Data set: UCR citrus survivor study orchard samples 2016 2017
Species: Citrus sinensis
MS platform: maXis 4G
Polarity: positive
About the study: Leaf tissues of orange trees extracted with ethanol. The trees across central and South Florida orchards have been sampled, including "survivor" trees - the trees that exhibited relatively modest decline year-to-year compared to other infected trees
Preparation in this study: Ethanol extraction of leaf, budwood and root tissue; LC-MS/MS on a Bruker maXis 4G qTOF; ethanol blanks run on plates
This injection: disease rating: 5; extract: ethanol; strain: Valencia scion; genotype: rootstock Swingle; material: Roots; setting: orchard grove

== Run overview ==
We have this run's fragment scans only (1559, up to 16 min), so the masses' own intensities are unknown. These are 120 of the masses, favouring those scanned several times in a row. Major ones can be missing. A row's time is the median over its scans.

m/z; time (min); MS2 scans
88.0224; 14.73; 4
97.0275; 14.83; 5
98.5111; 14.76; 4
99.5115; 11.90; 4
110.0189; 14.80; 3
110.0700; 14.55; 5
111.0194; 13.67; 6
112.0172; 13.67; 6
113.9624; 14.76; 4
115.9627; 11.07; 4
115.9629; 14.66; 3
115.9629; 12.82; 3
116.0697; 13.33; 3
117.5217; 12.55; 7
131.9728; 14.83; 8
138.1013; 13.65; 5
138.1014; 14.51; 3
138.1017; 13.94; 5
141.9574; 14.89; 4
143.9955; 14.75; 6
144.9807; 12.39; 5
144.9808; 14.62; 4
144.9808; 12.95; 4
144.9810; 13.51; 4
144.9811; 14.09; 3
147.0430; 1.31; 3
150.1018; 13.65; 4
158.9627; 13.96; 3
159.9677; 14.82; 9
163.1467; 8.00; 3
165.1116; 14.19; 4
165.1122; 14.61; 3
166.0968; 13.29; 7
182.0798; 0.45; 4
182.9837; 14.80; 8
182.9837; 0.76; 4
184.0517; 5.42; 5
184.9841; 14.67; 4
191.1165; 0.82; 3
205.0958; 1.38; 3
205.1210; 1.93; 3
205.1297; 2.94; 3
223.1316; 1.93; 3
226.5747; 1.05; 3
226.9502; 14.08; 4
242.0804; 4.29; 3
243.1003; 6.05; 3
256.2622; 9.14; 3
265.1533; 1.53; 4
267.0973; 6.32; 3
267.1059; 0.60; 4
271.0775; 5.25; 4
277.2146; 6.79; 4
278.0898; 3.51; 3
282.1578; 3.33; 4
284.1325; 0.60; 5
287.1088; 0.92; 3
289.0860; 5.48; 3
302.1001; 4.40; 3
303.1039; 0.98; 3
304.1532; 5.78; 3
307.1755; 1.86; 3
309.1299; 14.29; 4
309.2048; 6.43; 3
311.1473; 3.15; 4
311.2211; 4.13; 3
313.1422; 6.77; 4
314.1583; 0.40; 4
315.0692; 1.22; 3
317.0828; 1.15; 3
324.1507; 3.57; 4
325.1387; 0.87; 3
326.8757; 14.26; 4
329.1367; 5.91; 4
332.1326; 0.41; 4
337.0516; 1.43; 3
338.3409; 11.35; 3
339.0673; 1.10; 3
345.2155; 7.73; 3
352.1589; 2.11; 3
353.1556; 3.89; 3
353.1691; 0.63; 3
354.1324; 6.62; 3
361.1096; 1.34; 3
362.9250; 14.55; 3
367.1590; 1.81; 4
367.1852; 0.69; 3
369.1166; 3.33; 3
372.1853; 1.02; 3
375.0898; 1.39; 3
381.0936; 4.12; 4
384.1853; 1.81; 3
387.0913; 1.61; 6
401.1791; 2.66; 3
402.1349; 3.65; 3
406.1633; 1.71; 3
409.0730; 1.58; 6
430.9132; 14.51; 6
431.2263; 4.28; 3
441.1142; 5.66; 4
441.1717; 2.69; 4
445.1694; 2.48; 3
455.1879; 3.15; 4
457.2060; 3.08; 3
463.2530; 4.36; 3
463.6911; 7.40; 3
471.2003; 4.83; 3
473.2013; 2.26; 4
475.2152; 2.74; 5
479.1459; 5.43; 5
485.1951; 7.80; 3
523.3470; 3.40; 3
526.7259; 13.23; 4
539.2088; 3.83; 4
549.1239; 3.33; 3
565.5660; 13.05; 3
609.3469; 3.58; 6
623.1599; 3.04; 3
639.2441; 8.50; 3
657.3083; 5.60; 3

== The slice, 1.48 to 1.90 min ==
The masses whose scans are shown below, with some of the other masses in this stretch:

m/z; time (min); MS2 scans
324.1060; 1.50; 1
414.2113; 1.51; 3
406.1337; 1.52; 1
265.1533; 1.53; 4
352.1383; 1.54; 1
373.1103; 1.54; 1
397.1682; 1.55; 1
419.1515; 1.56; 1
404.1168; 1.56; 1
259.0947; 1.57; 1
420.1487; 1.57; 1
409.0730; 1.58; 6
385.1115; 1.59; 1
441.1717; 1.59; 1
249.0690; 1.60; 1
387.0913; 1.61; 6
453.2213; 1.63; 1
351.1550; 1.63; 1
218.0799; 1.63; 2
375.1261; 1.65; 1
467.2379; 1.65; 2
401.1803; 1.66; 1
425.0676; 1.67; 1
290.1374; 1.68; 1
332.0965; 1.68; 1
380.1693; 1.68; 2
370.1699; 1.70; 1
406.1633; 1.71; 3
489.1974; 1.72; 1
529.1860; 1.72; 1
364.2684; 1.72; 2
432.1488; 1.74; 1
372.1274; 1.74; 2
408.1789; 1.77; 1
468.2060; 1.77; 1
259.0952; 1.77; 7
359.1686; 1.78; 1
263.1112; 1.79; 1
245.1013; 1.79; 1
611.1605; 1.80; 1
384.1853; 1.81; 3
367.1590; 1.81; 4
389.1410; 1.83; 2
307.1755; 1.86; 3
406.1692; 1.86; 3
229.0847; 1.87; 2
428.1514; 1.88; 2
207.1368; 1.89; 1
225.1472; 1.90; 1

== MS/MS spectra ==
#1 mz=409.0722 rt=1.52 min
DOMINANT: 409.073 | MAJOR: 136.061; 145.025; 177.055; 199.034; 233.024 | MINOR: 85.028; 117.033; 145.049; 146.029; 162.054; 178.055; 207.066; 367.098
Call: [M+Na]+ of C16H18O11, probably O-Feruloylgalactaric acid, COc1cc(C=CC(=O)OC(C(=O)O)C(O)C(O)C(O)C(=O)O)ccc1O. Confidence 0.80. Class: Organooxygen compounds. A better scan would help confirm this.
Peak assignments: 85.028 C4H5O2+ | 117.033 C8H5O+ | 145.025 C7H6NaO2+ | 145.049 C6H9O4+ | 177.055 C10H9O3+ feruloyl acylium | 199.034 C10H8NaO3+ | 233.024 C6H10NaO8+ | 409.073 precursor
Candidates for C16H18O11 [M+Na]+, with the chance of each: O-Feruloylgalactaric acid, COc1cc(C=CC(=O)OC(C(=O)O)C(O)C(O)C(O)C(=O)O)ccc1O (80%) | not listed (20%)

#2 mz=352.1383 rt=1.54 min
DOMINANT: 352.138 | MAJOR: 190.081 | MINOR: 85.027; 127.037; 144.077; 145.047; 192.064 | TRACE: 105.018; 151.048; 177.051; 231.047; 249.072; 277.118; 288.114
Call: Ion C17H22NO7+, likely [M+H]+ of C17H21NO7; structure open. A better scan would help confirm this. Confidence 0.89.
Peak assignments: 85.027 C4H5O2+ | 105.018 C3H5O4+ | 127.037 C6H7O3+ | 145.047 C6H9O4+ | 192.064 C10H10NO3+ | 231.047 C9H11O7+ | 249.072 C13H13O5+ | 352.138 precursor
Candidates for C17H21NO7 [M+H]+, with the chance of each: Cn1c(=O)cc(COC2OC(CO)C(O)C(O)C2O)c2ccccc21 (in silico) (7%) | Cn1c(COC2OC(CO)C(O)C(O)C2O)cc(=O)c2ccccc21 (in silico) (6%) | not listed (87%)

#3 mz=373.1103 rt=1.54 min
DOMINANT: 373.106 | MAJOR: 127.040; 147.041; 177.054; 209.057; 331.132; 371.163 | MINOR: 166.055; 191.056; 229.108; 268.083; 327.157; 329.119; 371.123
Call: Tentative composition C14H22NaO10+. A better scan would help confirm this.

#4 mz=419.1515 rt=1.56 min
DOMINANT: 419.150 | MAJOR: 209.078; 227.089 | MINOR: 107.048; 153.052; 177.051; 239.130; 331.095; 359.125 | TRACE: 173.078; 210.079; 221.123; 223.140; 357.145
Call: Ion C20H21F2N4O4+; neutral C20H20F2N4O4, RDBE 12; structure open.
Peak assignments: 177.051 C11H7F2+ | 209.078 C11H13O4+ | 419.150 precursor

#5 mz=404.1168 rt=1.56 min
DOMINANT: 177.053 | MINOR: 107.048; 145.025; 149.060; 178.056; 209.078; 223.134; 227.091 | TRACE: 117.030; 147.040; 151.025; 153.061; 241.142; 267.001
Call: Elutes with scan 1, and the two masses fit one molecule, C16H18O11, as [M+Na]+ there and [M+NH4]+ here. [M+NH4]+ of C16H18O11, probably O-Feruloylgalactaric acid, COc1cc(C=CC(=O)OC(C(=O)O)C(O)C(O)C(O)C(=O)O)ccc1O. Confidence 0.77.
Peak assignments: 107.048 C7H7O+ | 149.060 C9H9O2+ (piece *C=Cc1ccc(O)c(OC)c1) | 177.053 C10H9O3+ feruloyl acylium | 209.078 C11H13O4+ | 227.091 C11H15O5+
Candidates for C16H18O11 [M+NH4]+, with the chance of each: O-Feruloylgalactaric acid, COc1cc(C=CC(=O)OC(C(=O)O)C(O)C(O)C(O)C(=O)O)ccc1O (77%) | not listed (23%)

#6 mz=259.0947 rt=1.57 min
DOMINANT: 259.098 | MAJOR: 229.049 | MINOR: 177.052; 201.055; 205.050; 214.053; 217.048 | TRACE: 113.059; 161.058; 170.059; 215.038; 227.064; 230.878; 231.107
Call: Tentative composition C15H15O4+. Confidence 0.86.
Peak assignments: 113.059 C6H9O2+ | 161.058 C10H9O2+ | 177.052 C10H9O3+ | 201.055 C12H9O3+ | 205.050 C11H9O4+ | 217.048 C12H9O4+ | 229.049 C13H9O4+ | 259.098 precursor

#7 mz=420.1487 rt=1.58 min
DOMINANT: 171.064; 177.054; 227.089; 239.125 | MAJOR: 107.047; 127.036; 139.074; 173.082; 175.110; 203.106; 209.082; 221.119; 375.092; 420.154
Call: Tentative composition C17H26NO11+. A better scan would help confirm this. Confidence 0.83.
Peak assignments: 107.047 C7H7O+ | 139.074 C8H11O2+ | 171.064 C8H11O4+ | 175.110 C12H15O+ | 177.054 C10H9O3+ | 203.106 C13H15O2+ | 227.089 C11H15O5+ | 239.125 C13H19O4+ | 375.092 C15H19O11+

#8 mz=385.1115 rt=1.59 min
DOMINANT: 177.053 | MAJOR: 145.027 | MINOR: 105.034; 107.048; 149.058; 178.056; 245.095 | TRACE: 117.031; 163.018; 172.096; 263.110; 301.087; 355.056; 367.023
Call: Ion C17H21O10+, likely [M+H]+ of C17H20O10; structure open. Confidence 0.86.
Peak assignments: 105.034 C7H5O+ | 107.048 C7H7O+ | 145.027 C9H5O2+ | 149.058 C9H9O2+ | 177.053 C10H9O3+
Candidates for C17H20O10 [M+H]+, with the chance of each: COC(=O)C=Cc1ccc(OC2OC(C(=O)O)C(O)C(O)C2O)c(OC)c1 (in silico) (16%) | not listed (84%)

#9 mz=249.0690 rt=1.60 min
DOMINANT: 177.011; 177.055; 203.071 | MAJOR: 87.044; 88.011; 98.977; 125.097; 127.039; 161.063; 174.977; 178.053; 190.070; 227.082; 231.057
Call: Precursor loses H2O to 231.057.

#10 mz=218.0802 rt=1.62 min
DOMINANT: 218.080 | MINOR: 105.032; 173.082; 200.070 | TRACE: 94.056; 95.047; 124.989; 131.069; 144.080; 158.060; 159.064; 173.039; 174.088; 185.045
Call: [M+H]+ of C12H11NO3; best candidate, uncertain: 2-(1-methyl-4-oxoquinolin-2-yl)acetic acid, Cn1c(CC(=O)O)cc(=O)c2ccccc21. Confidence 0.52.
Peak assignments: 95.047 C6H7O+ | 105.032 C7H5O+ | 144.080 C10H10N+ | 158.060 C10H8NO+ | 200.070 C12H10NO2+ | 218.080 precursor
Candidates for C12H11NO3 [M+H]+, with the chance of each: 2-(1-methyl-4-oxoquinolin-2-yl)acetic acid, Cn1c(CC(=O)O)cc(=O)c2ccccc21 (52%) | 2-(1-methyl-2-oxoquinolin-4-yl)acetic acid, Cn1c(=O)cc(CC(=O)O)c2ccccc21 (6%) | not listed (42%)

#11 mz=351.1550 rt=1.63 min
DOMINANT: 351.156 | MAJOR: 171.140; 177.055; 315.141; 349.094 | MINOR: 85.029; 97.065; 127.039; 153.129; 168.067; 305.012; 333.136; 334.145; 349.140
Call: By mass alone: 85.029 C4H5O2+.

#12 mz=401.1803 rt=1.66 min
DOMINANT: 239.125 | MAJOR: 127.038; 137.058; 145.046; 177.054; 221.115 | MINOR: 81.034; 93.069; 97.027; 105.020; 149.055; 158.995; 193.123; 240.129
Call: Ion C19H29O9+, likely [M+H]+ of C19H28O9; structure open. Confidence 0.78.
Peak assignments: 81.034 C5H5O+ | 93.069 C7H9+ | 97.027 C5H5O2+ | 127.038 C6H7O3+ | 137.058 C8H9O2+ | 177.054 C10H9O3+ | 221.115 C13H17O3+ | 239.125 C13H19O4+

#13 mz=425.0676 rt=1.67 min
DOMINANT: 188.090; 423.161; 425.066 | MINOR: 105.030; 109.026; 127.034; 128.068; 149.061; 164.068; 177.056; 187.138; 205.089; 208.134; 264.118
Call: Tentative composition C16H18NaO12+. Another ion of the same compound would help confirm this.

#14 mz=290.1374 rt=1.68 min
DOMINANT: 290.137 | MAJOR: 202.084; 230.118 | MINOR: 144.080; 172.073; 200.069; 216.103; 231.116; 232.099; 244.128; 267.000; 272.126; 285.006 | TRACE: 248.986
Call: Ion C16H20NO4+, likely [M+H]+ of C16H19NO4; structure open. A better scan would help confirm this. Confidence 0.74.
Peak assignments: 144.080 C10H10N+ | 172.073 C11H10NO+ | 200.069 C12H10NO2+ | 202.084 C12H12NO2+ | 230.118 C14H16NO2+ | 272.126 C16H18NO3+ | 290.137 precursor

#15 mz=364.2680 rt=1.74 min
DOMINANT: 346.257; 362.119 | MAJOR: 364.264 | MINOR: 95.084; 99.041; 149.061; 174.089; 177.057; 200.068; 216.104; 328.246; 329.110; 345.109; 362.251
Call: Ion C18H38NO6+, likely [M+H]+ of C18H37NO6; structure open. A better scan would help confirm this. Confidence 0.72.
Peak assignments: 95.084 C7H11+ | 174.089 C11H12NO+ | 328.246 C18H34NO4+ | 346.257 C18H36NO5+ | 364.264 precursor

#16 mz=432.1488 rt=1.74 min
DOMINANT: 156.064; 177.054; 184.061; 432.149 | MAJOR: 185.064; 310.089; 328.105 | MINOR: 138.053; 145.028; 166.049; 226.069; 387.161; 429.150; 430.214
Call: Unassigned.

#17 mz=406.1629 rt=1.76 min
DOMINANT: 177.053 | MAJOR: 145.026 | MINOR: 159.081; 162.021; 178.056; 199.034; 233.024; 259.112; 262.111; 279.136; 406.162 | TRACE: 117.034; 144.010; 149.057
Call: Tentative composition C15H29NNaO10+. Another ion of the same compound would help confirm this. Confidence 0.81.
Peak assignments: 159.081 C11H11O+ | 177.053 C10H9O3+ | 233.024 C6H10NaO8+ | 259.112 C10H20NaO6+ | 406.162 precursor

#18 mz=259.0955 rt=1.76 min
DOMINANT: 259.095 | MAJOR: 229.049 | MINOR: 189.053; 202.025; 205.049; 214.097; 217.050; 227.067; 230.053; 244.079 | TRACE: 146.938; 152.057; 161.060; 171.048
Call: Tentative composition C15H15O4+.

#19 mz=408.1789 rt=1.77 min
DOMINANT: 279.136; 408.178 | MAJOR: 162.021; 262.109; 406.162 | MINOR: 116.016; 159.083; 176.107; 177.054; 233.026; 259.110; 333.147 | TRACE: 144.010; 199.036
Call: Tentatively CCCC(CCO)SCC(NC(=O)CCC(N)C(=O)O)C(=O)NCC(=O)O or a related isomer (C16H29N3O7S, [M+H]+). Confidence 0.51. Class: Carboxylic acids and derivatives.
Peak assignments: 116.016 C4H6NOS+ | 144.010 C5H6NO2S+ | 159.083 C8H15OS+ | 162.021 C5H8NO3S+ | 177.054 C10H9O3+ | 259.110 C11H19N2O3S+ | 262.109 C11H20NO4S+ | 279.136 C11H23N2O4S+ | 333.147 C14H25N2O5S+ | 408.178 precursor
Candidates for C16H29N3O7S [M+H]+, with the chance of each: CCCC(CCO)SCC(NC(=O)CCC(N)C(=O)O)C(=O)NCC(=O)O (23%) | not listed (77%)

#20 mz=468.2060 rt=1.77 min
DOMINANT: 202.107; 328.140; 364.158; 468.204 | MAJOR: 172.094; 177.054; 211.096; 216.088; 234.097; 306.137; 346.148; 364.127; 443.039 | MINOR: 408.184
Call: Precursor loses C2H4O2 to 408.184.

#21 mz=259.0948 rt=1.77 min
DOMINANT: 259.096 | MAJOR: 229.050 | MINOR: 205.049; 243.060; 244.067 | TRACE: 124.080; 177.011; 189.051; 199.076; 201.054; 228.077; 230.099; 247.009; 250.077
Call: Ion C15H15O4+, likely [M+H]+ of C15H14O4; structure open.

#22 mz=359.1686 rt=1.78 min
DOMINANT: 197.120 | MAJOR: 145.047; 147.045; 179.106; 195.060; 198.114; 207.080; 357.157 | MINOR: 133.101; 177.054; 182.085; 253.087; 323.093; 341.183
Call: Tentative composition C17H27O8+. A better scan would help confirm this. Some main peaks are unassigned, so the spectrum may be mixed.

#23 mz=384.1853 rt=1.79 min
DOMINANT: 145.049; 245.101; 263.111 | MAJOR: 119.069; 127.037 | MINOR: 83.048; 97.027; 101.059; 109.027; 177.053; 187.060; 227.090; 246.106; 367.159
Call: Ion C15H30NO10+, likely [M+NH4]+ of C15H26O10; structure open. Confidence 0.97. Class: Saccharolipids.
Peak assignments: 83.048 C5H7O+ | 97.027 C5H5O2+ | 101.059 C5H9O2+ | 109.027 C6H5O2+ | 119.069 C5H11O3+ | 127.037 C6H7O3+ | 145.049 C6H9O4+ | 177.053 C10H9O3+ | 187.060 C8H11O5+ | 263.111 C11H19O7+ | 367.159 C15H27O10+

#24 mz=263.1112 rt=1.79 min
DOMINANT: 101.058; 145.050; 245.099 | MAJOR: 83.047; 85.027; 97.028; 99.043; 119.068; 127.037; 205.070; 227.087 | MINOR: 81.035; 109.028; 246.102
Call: Tentative composition C11H19O7+. Confidence 0.80.
Peak assignments: 81.035 C5H5O+ | 83.047 C5H7O+ | 85.027 C4H5O2+ | 97.028 C5H5O2+ | 99.043 C5H7O2+ | 101.058 C5H9O2+ | 109.028 C6H5O2+ | 119.068 C5H11O3+ | 127.037 C6H7O3+ | 205.070 C8H13O6+ | 245.099 C11H17O6+
Candidates for C11H18O7 [M+H]+, with the chance of each: CC(=O)OC1OC(C(O)CO)C2OC(C)(C)OC12 (15%) | CC(=O)OC1C(C(O)CO)OC2OC(C)(C)OC21 (8%) | not listed (77%)

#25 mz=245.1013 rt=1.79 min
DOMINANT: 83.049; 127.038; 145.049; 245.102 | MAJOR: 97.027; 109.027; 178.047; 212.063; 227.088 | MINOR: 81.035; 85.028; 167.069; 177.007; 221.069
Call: Tentative composition C11H17O6+. Confidence 0.83.
Peak assignments: 81.035 C5H5O+ | 83.049 C5H7O+ | 85.028 C4H5O2+ | 97.027 C5H5O2+ | 109.027 C6H5O2+ | 127.038 C6H7O3+ | 145.049 C6H9O4+ | 167.069 C9H11O3+ | 227.088 C11H15O5+ | 245.102 precursor

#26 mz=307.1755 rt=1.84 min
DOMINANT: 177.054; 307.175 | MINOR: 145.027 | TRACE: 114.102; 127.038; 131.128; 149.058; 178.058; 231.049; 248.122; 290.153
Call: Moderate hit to Feruloyl agmatine, O(C)c1cc(C=CC(=O)NCCCCN=C(N)N)ccc1O; C15H22N4O3 as [M+H]+. The formula is firmer than the structure.
Peak assignments: 114.102 C5H12N3+ | 131.128 C5H15N4+ | 145.027 C9H5O2+ | 149.058 C9H9O2+ | 177.054 C10H9O3+ | 307.175 precursor

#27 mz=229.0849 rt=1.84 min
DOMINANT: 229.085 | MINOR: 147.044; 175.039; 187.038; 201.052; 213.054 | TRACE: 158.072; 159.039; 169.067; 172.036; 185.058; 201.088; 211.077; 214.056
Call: Precursor loses CO to 201.088, C2H4 to 201.052, C3H6 to 187.038.

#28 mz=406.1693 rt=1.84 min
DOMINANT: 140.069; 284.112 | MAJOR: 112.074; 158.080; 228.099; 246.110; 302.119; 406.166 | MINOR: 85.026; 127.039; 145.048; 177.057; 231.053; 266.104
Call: Unknown.

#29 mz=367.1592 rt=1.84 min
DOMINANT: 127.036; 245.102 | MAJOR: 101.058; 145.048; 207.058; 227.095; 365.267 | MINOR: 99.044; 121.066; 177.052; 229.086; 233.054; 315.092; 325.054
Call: Comes out with scan 23, and together they fit one molecule, C15H26O10, as [M+NH4]+ there and [M+H]+ here. So this ion is probably C15H27O10+.

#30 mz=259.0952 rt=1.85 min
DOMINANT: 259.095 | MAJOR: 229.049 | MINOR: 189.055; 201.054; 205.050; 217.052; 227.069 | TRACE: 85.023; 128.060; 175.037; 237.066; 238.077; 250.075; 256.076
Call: Ion formula C15H15O4+; adduct and structure open. Confidence 0.98.
Peak assignments: 175.037 C10H7O3+ | 189.055 C11H9O3+ | 201.054 C12H9O3+ | 205.050 C11H9O4+ | 227.069 C14H11O3+ | 229.049 C13H9O4+ | 259.095 precursor
Candidates for C15H14O4 [M+H]+, with the chance of each: 5-Methoxyseselin, COc1cc2c(c3oc(=O)ccc13)C=CC(C)(C)O2 (11%) | Alloxanthoxyletin, COc1cc2oc(=O)ccc2c2c1C=CC(C)(C)O2 (4%) | 4-methoxy-8,8-dimethylpyrano[2,3-f]chromen-2-one, COc1cc(=O)oc2c3c(ccc12)OC(C)(C)C=C3 (4%) | not listed (81%)

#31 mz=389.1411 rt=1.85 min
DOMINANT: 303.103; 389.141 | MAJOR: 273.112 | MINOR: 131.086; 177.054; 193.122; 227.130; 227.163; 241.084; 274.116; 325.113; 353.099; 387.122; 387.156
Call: Appears at about the same time as scan 23, and together they fit one molecule, C15H26O10, as [M+NH4]+ there and [M+Na]+ here. The ion is then C15H26NaO10+.
Peak assignments: 177.054 C10H9O3+ | 193.122 C12H17O2+ | 325.113 C12H21O10+ | 389.141 precursor

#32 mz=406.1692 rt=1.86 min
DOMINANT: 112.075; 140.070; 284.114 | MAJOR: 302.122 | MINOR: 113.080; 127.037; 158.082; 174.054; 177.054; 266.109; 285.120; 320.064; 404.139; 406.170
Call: Tentative composition C15H29NNaO10+. Another ion of the same compound would help confirm this. Confidence 0.71.
Peak assignments: 112.075 C6H10NO+ | 140.070 C7H10NO2+ | 174.054 C10H8NO2+ | 177.054 C10H9O3+ | 284.114 C13H18NO6+ | 406.170 precursor

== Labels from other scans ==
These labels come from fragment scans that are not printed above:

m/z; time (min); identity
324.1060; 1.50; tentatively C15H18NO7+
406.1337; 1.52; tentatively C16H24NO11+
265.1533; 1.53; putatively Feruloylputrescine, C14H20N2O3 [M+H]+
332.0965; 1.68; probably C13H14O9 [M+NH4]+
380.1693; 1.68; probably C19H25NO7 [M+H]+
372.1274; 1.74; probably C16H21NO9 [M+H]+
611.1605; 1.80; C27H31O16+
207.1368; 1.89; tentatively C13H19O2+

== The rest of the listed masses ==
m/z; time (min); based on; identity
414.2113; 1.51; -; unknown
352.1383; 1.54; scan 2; probably C17H21NO7 [M+H]+
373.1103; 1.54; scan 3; tentatively C14H22NaO10+
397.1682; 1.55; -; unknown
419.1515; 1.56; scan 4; C20H21F2N4O4+
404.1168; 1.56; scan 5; likely O-Feruloylgalactaric acid, C16H18O11 [M+NH4]+
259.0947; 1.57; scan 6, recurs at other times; tentatively C15H15O4+ (perhaps background, or a peak's tail)
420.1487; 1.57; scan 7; tentatively C17H26NO11+
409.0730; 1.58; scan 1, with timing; probably [M+Na]+ of the molecule that gives 404.1168 (likely O-Feruloylgalactaric acid)
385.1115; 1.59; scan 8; probably C17H20O10 [M+H]+
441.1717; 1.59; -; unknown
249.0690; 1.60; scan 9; unknown
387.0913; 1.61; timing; probably [M+H]+ of the molecule that gives 404.1168 (likely O-Feruloylgalactaric acid)
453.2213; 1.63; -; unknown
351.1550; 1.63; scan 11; unknown
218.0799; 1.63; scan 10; tentatively 2-(1-methyl-4-oxoquinolin-2-yl)acetic acid, C12H11NO3 [M+H]+
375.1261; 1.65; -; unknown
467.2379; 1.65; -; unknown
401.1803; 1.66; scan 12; probably C19H28O9 [M+H]+
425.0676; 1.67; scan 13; tentatively C16H18NaO12+
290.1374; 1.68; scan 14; probably C16H19NO4 [M+H]+
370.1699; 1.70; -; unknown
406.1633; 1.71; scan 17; tentatively C15H29NNaO10+
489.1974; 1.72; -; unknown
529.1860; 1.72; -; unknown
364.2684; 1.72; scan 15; probably C18H37NO6 [M+H]+
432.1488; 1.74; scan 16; unknown
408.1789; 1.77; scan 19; tentatively CCCC(CCO)SCC(NC(=O)CCC(N)C(=O)O)C(=O)NCC(=O)O or an isomer, C16H29N3O7S [M+H]+
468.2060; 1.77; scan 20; unknown
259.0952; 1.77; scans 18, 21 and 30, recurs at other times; probably C15H14O4 [M+H]+ (perhaps background, or a peak's tail)
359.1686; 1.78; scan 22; tentatively C17H27O8+ (the spectrum may be mixed)
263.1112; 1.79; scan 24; tentatively C11H19O7+
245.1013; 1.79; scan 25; tentatively C11H17O6+
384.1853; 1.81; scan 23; probably C15H26O10 [M+NH4]+
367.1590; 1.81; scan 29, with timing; probably [M+H]+ of the molecule that gives 384.1853 (C15H26O10)
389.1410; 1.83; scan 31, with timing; probably [M+Na]+ of the molecule that gives 384.1853 (C15H26O10)
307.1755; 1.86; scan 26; tentatively Feruloyl agmatine or an isomer, C15H22N4O3 [M+H]+
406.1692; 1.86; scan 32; tentatively C15H29NNaO10+
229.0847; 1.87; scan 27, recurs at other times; unknown (perhaps background, or a peak's tail)
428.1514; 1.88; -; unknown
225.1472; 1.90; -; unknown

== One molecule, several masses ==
- At 1.56 min, 3 masses probably come from one molecule, likely O-Feruloylgalactaric acid (C16H18O11): 404.1168 [M+NH4]+, 387.0913 [M+H]+ and 409.0730 [M+Na]+.
- At 1.81 min, 3 masses probably come from one molecule, C15H26O10: 384.1853 [M+NH4]+, 367.1590 [M+H]+ and 389.1410 [M+Na]+.